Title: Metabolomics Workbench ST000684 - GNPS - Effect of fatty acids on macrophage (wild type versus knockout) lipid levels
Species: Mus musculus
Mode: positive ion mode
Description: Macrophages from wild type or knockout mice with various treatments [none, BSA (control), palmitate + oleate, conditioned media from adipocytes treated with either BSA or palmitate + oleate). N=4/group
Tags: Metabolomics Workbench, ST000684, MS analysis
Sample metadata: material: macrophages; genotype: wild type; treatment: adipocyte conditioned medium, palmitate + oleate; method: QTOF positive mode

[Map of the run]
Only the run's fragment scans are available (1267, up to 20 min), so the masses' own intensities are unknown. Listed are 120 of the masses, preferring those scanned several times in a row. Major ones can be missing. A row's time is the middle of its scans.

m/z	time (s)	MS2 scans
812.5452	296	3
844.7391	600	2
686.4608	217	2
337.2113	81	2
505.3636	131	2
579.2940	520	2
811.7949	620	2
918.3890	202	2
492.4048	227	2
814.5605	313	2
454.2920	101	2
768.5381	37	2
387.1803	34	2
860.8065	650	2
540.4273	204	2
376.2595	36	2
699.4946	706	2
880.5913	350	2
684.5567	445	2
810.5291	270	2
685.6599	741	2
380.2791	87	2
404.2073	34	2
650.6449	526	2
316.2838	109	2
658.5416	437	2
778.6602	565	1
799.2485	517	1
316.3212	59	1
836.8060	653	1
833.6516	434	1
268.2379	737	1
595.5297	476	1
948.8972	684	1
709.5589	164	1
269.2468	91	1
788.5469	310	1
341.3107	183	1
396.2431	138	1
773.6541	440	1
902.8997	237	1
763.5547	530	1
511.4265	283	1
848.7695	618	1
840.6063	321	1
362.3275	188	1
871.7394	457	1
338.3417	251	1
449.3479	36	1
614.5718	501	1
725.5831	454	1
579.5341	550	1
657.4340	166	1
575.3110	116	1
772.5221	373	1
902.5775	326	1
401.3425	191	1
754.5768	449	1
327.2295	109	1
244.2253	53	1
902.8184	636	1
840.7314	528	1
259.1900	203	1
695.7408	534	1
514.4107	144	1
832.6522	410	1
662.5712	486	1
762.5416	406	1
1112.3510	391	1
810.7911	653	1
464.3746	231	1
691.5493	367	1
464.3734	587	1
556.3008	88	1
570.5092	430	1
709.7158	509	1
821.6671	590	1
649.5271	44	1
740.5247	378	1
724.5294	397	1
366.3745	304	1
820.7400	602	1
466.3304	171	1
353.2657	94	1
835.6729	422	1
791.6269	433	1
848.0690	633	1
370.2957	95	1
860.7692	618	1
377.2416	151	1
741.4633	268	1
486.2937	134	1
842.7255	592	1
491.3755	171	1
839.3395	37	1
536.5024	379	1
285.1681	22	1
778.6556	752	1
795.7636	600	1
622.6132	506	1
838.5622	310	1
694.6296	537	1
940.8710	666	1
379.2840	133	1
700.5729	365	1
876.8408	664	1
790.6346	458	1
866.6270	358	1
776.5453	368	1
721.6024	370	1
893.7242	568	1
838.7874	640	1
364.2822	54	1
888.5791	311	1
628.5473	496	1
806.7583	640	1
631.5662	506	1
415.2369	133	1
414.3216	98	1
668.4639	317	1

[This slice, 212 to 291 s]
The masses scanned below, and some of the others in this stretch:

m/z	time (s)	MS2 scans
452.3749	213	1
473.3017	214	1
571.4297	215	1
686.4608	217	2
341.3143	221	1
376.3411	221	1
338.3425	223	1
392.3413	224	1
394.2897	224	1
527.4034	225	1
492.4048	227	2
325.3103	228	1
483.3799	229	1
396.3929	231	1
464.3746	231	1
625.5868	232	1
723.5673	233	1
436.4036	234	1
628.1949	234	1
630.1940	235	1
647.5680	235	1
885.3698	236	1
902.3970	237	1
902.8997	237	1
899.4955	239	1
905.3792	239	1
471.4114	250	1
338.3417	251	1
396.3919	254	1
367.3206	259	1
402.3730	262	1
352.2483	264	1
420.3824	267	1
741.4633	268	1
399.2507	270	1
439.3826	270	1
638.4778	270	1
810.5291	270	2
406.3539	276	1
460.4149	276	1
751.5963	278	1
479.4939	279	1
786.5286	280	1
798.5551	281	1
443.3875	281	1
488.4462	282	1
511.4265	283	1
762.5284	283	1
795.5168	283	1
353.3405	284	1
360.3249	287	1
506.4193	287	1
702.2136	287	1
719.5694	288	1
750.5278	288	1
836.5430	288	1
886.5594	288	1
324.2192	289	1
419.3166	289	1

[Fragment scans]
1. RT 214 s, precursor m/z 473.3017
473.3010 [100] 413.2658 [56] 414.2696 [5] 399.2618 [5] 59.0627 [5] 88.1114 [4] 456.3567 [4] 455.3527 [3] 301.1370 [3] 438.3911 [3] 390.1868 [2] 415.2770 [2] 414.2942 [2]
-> Ion formula probably C27H46KO4+. This ion alone may not settle the call.

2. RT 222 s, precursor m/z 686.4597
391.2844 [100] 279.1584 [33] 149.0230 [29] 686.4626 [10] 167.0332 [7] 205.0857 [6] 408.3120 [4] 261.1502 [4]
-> Ranked ion formulas (unconfirmed): C40H64NO8+ 0.11.

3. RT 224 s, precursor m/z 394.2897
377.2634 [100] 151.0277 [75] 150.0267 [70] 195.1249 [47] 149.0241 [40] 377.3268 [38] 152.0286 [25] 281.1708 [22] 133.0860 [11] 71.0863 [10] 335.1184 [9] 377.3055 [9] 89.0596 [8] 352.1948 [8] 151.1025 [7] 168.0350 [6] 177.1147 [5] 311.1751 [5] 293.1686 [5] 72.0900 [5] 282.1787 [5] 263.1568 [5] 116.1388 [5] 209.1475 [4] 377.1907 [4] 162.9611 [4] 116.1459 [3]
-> Precursor loses NH3 to 377.2634. Fragments with one fitting formula: 89.0596 C4H9O2+, 71.0863 C5H11+.

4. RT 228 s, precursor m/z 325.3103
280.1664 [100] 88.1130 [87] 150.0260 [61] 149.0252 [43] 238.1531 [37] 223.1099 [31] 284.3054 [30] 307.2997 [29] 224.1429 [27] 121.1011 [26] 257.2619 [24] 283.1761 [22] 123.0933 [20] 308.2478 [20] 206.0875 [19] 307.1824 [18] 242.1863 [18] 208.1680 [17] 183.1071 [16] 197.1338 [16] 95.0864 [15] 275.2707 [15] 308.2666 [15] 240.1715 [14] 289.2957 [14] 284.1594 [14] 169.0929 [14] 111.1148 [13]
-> Precursor loses H2O to 307.2997. Fragments with one fitting formula: 121.1011 C9H13+, 95.0864 C7H11+, 88.1130 C5H14N+.

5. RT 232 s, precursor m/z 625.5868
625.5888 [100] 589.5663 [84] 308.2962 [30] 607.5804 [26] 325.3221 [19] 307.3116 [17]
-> [M+H]+ of C38H76N2O4; a weak lead is CCCCCCC(O)CCCCCCCCCCC(=O)NCCNC(=O)CCCCCCCCCCC(O)CCCCCC or something close to it. Likely class: Fatty Acyls.
Peaks: 625.5888 C38H77N2O4+ (precursor); 607.5804 C38H75N2O3+; 589.5663 C38H73N2O2+; 325.3221 C20H41N2O+; 308.2962 C20H38NO+; 307.3116 C20H39N2+

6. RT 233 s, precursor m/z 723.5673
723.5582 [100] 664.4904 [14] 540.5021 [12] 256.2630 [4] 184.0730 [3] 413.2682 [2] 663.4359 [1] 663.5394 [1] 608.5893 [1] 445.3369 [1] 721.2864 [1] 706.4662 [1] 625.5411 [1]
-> Likely the lipid SM 33:0;O4 (C38H79N2O8P, [M+H]+).
Peaks: 723.5582 C38H80N2O8P+ (precursor); 664.4904 C35H71NO8P+; 663.5394 C36H76N2O6P+; 413.2682 C19H42O7P+; 256.2630 C16H34NO+; 184.0730 C5H15NO4P+

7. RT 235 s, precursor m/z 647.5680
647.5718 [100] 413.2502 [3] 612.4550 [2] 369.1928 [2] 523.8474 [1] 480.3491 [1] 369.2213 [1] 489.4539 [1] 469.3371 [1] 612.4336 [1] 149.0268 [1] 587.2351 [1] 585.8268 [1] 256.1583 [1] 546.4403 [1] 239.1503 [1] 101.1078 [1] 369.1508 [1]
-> Appears at about the same time as scan 5, and the two masses fit one molecule, C38H76N2O4, as [M+H]+ there and [M+Na]+ here. The ion is then C38H76N2NaO4+.

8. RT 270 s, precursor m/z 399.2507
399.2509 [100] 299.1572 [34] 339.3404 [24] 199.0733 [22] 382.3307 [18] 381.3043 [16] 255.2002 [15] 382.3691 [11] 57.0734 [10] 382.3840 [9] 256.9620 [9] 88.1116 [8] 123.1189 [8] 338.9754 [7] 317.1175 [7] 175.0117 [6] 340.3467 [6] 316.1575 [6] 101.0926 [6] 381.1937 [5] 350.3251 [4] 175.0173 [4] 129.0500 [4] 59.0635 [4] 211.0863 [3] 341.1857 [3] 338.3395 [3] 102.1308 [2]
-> Ion formula C18H40O7P+; adduct and structure open.

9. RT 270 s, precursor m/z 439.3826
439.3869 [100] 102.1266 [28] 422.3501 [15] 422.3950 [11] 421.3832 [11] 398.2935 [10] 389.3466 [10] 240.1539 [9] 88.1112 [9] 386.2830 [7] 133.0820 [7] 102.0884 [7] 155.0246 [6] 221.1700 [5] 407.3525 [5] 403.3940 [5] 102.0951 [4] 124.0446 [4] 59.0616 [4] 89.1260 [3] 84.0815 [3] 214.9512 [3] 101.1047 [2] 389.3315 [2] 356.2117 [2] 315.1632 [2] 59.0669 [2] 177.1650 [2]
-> Fragments with one fitting formula: 102.1266 C6H16N+, 88.1112 C5H14N+, 84.0815 C5H10N+.

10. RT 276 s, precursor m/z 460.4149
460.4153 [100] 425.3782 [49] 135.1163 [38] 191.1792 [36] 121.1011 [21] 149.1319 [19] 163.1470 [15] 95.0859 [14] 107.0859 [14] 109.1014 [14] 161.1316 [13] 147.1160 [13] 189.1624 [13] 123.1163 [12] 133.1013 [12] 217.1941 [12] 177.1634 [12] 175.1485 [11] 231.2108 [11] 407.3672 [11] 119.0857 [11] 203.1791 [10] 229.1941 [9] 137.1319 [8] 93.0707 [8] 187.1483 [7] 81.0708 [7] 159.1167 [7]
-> Ion C30H54NO2+, likely [M+NH4]+ of C30H50O2; structure open. Likely class: Prenol lipids.
Ranked candidates for C30H50O2 [M+NH4]+: diepoxysqualene, CC(=CCCC=C(C)CCC=C(C)CCC1OC1(C)C)CCC=C(C)CCC1OC1(C)C 0.21; CC(=CCCC=C(C)CCC1OC1(C)C)CCC=C(C)CCC=C(C)CCC1OC1(C)C 0.04; Lup-20(29)-ene-2alpha,3beta-diol, C=C(C)C1CCC2(C)CCC3(C)C(CCC4C5(C)CC(O)C(O)C(C)(C)C5CCC43C)C12 0.03; other 0.72
Peaks: 460.4153 C30H54NO2+ (precursor); 425.3782 C30H49O+; 407.3672 C30H47+; 231.2108 C17H27+; 229.1941 C17H25+; 217.1941 C16H25+; 203.1791 C15H23+; 191.1792 C14H23+; 189.1624 C14H21+; 187.1483 C14H19+; 177.1634 C13H21+; 175.1485 C13H19+; 163.1470 C12H19+; 161.1316 C12H17+; 159.1167 C12H15+; 149.1319 C11H17+; 147.1160 C11H15+; 137.1319 C10H17+; 135.1163 C10H15+; 133.1013 C10H13+; 123.1163 C9H15+; 121.1011 C9H13+; 119.0857 C9H11+; 109.1014 C8H13+; 107.0859 C8H11+; 95.0859 C7H11+; 93.0707 C7H9+; 81.0708 C6H9+

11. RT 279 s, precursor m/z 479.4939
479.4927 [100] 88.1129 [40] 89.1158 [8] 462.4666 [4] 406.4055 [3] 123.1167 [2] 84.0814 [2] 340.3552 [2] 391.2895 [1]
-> Ion C31H63N2O+, likely [M+H]+ of C31H62N2O; structure open. Likely class: Fatty Acyls.
Ranked candidates for C31H62N2O [M+H]+: CCCCCCCCCCCCCCCCCCCCCC(=O)NC1CC(C)(C)NC(C)(C)C1 (in silico) 0.22; other 0.78
Peaks: 479.4927 C31H63N2O+ (precursor); 462.4666 C31H60NO+; 406.4055 C27H52NO+; 340.3552 C22H46NO+; 123.1167 C9H15+; 88.1129 C5H14N+; 84.0814 C5H10N+

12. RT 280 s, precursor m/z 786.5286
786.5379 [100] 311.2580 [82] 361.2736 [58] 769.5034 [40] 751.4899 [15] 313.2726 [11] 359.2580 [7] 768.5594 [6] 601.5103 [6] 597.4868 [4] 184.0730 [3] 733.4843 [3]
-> Precursor loses NH3 to 769.5034, H2O + NH3 to 751.4899.

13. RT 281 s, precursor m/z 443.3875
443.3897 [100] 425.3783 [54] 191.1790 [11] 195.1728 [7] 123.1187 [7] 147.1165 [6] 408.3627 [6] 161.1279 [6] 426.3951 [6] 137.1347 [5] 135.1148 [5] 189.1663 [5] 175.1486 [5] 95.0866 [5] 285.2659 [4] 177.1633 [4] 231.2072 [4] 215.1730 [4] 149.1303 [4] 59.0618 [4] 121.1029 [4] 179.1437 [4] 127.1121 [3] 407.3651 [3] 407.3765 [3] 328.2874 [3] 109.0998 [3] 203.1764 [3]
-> Comes out with scan 10, and the two masses fit one molecule, C30H50O2, as [M+NH4]+ there and [M+H]+ here. The ion is then C30H51O2+.
Ranked candidates for C30H50O2 [M+H]+: 3-epi-glochidiol, C=C(C)C1CCC2(C)CCC3(C)C(CCC4C5(C)C(O)CC(O)C(C)(C)C5CCC43C)C12 0.21; C=C(C)C1CCC2(C)CCC3(C)C(CCC4C5(C)CCC(O)(O)C(C)(C)C5CCC43C)C12 0.05; Calenduladiol, C=C(C)C1CCC2(C)C(O)CC3(C)C(CCC4C5(C)CCC(O)C(C)(C)C5CCC43C)C12 0.04; other 0.70
Peaks: 443.3897 C30H51O2+ (precursor); 425.3783 C30H49O+; 407.3651 C30H47+; 195.1728 C13H23O+; 191.1790 C14H23+; 179.1437 C12H19O+; 177.1633 C13H21+; 175.1486 C13H19+; 147.1165 C11H15+; 127.1121 C8H15O+

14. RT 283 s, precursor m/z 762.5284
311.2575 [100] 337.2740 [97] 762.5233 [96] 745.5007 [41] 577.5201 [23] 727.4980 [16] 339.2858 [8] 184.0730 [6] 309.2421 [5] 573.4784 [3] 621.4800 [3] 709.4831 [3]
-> Ion formula probably C40H77NO10P+.
Peaks: 762.5233 C40H77NO10P+ (precursor); 745.5007 C40H74O10P+; 577.5201 C37H69O4+; 337.2740 C21H37O3+; 311.2575 C19H35O3+; 309.2421 C19H33O3+; 184.0730 C5H15NO4P+

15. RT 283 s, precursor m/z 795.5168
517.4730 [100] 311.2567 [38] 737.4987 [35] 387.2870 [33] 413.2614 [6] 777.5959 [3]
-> Ion C44H76O10P+, likely [M+H]+ of C44H75O10P; structure open. Likely class: Glycerophospholipids.
Peaks: 387.2870 C25H39O3+; 311.2567 C19H35O3+

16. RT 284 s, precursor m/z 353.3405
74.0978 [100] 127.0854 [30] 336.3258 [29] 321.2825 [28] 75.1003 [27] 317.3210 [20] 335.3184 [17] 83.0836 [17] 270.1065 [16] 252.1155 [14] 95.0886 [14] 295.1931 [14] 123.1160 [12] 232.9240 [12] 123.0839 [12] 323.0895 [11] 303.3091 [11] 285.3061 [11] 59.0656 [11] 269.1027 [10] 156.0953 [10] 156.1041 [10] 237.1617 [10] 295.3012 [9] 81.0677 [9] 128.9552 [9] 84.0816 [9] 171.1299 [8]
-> Fragments with one fitting formula: 123.1160 C9H15+, 84.0816 C5H10N+.

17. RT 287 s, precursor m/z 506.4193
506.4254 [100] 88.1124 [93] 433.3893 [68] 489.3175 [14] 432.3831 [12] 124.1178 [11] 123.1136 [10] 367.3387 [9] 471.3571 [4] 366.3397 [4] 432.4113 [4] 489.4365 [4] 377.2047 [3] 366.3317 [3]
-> Fragments with one fitting formula: 88.1124 C5H14N+. Ranked ion formulas (unconfirmed): C31H56NO4+ 0.29.

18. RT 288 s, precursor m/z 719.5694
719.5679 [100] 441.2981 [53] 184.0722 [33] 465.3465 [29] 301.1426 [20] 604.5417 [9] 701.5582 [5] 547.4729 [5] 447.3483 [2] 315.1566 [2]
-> Ranked ion formulas (unconfirmed): C39H80N2O7P+ 0.61. Top candidate: [M+H]+ of C39H79N2O7P. Under C39H80N2O7P+: fragments: 701.5582 C39H78N2O6P+, 604.5417 C35H75NO4P+, 465.3465 C23H50N2O5P+, 441.2981 C21H46O7P+, 184.0722 C5H15NO4P+.

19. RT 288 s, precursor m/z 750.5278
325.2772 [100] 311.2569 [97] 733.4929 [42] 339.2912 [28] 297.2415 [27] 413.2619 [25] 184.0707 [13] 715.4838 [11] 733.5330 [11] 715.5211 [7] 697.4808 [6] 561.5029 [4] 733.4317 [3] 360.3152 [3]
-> Ion formula probably C39H77NO10P+.
Peaks: 697.4808 C39H70O8P+; 325.2772 C23H35N+•; 311.2569 C19H35O3+; 297.2415 C18H33O3+

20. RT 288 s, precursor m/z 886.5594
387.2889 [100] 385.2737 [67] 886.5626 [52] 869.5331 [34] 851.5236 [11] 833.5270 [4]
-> Ion C50H81NO10P+, likely [M+NH4]+ of C50H77O10P; structure open. Likely class: Glycerophospholipids.
Peaks: 886.5626 C50H81NO10P+ (precursor); 869.5331 C50H78O10P+; 851.5236 C50H76O9P+; 387.2889 C25H39O3+; 385.2737 C25H37O3+

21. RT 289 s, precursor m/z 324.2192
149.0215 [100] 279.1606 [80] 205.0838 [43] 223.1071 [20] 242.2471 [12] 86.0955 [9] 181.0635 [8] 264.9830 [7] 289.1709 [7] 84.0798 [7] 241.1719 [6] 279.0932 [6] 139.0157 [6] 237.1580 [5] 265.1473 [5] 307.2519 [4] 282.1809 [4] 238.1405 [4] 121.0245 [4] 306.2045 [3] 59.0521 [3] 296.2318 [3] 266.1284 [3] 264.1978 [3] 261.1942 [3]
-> Precursor loses C2H7N to 279.1606. Fragments with one fitting formula: 86.0955 C5H12N+, 84.0798 C5H10N+.

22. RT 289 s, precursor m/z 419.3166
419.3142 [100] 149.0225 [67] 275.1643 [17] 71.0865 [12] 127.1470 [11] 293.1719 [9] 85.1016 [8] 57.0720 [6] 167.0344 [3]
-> [M+H]+ of C26H42O4; a weak lead is Diisononyl phthalate, CC(C)CCCCCCOC(=O)c1ccccc1C(=O)OCCCCCCC(C)C or something close to it. Likely class: Benzene and substituted derivatives.
Peaks: 419.3142 C26H43O4+ (precursor); 275.1643 C17H23O3+; 167.0344 C8H7O4+; 149.0225 C8H5O3+; 127.1470 C9H19+; 85.1016 C6H13+; 71.0865 C5H11+

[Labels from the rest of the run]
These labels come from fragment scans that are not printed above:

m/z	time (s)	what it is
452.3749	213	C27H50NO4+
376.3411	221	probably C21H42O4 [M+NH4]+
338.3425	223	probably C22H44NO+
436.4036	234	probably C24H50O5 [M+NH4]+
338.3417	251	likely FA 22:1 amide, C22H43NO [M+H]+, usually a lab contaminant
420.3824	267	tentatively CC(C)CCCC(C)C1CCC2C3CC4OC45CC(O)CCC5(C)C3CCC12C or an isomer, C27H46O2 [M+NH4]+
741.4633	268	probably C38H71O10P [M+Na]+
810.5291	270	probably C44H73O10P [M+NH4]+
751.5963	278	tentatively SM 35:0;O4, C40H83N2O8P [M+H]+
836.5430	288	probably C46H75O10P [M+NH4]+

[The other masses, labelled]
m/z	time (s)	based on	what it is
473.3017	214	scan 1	tentatively C27H46KO4+
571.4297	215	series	probably a PEG-type polymer or detergent, one of a series with steps of C2H4O
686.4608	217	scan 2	unassigned
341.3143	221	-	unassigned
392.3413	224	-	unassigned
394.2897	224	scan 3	unassigned
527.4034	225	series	probably a PEG-type polymer or detergent, one of a series with steps of C2H4O
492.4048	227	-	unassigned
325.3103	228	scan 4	unassigned
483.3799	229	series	probably a PEG-type polymer or detergent, one of a series with steps of C2H4O
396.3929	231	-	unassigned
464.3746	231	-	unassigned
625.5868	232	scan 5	tentatively CCCCCCC(O)CCCCCCCCCCC(=O)NCCNC(=O)CCCCCCCCCCC(O)CCCCCC or an isomer, C38H76N2O4 [M+H]+, usually a lab contaminant
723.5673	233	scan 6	likely SM 33:0;O4, C38H79N2O8P [M+H]+
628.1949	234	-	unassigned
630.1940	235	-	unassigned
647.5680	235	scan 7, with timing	probably [M+Na]+ of the molecule that gives 625.5868 (C38H76N2O4), usually a lab contaminant
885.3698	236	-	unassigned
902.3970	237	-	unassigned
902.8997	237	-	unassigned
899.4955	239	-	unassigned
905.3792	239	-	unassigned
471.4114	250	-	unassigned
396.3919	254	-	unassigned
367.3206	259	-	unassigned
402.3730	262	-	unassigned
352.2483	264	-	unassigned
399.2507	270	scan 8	probably C18H40O7P+
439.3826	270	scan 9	unassigned
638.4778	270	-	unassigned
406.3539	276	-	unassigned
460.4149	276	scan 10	probably C30H50O2 [M+NH4]+
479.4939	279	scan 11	probably C31H62N2O [M+H]+
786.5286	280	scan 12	unassigned
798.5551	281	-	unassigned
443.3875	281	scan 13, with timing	probably [M+H]+ of the molecule that gives 460.4149 (C30H50O2)
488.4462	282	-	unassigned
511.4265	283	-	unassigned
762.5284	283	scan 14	tentatively C40H77NO10P+
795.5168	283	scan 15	probably C44H75O10P [M+H]+
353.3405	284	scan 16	unassigned
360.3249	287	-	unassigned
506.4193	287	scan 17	unassigned
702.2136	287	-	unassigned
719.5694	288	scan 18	unassigned
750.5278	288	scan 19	tentatively C39H77NO10P+
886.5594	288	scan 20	probably C50H77O10P [M+NH4]+
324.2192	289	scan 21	unassigned
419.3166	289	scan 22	tentatively Diisononyl phthalate or an isomer, C26H42O4 [M+H]+, usually a lab contaminant

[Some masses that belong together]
- At 232 s, 2 masses probably come from one molecule, tentatively CCCCCCC(O)CCCCCCCCCCC(=O)NCCNC(=O)CCCCCCCCCCC(O)CCCCCC or an isomer (C38H76N2O4), usually a lab contaminant: 625.5868 [M+H]+ and 647.5680 [M+Na]+.
- At 276 s, 2 masses probably come from one molecule, C30H50O2: 460.4149 [M+NH4]+ and 443.3875 [M+H]+.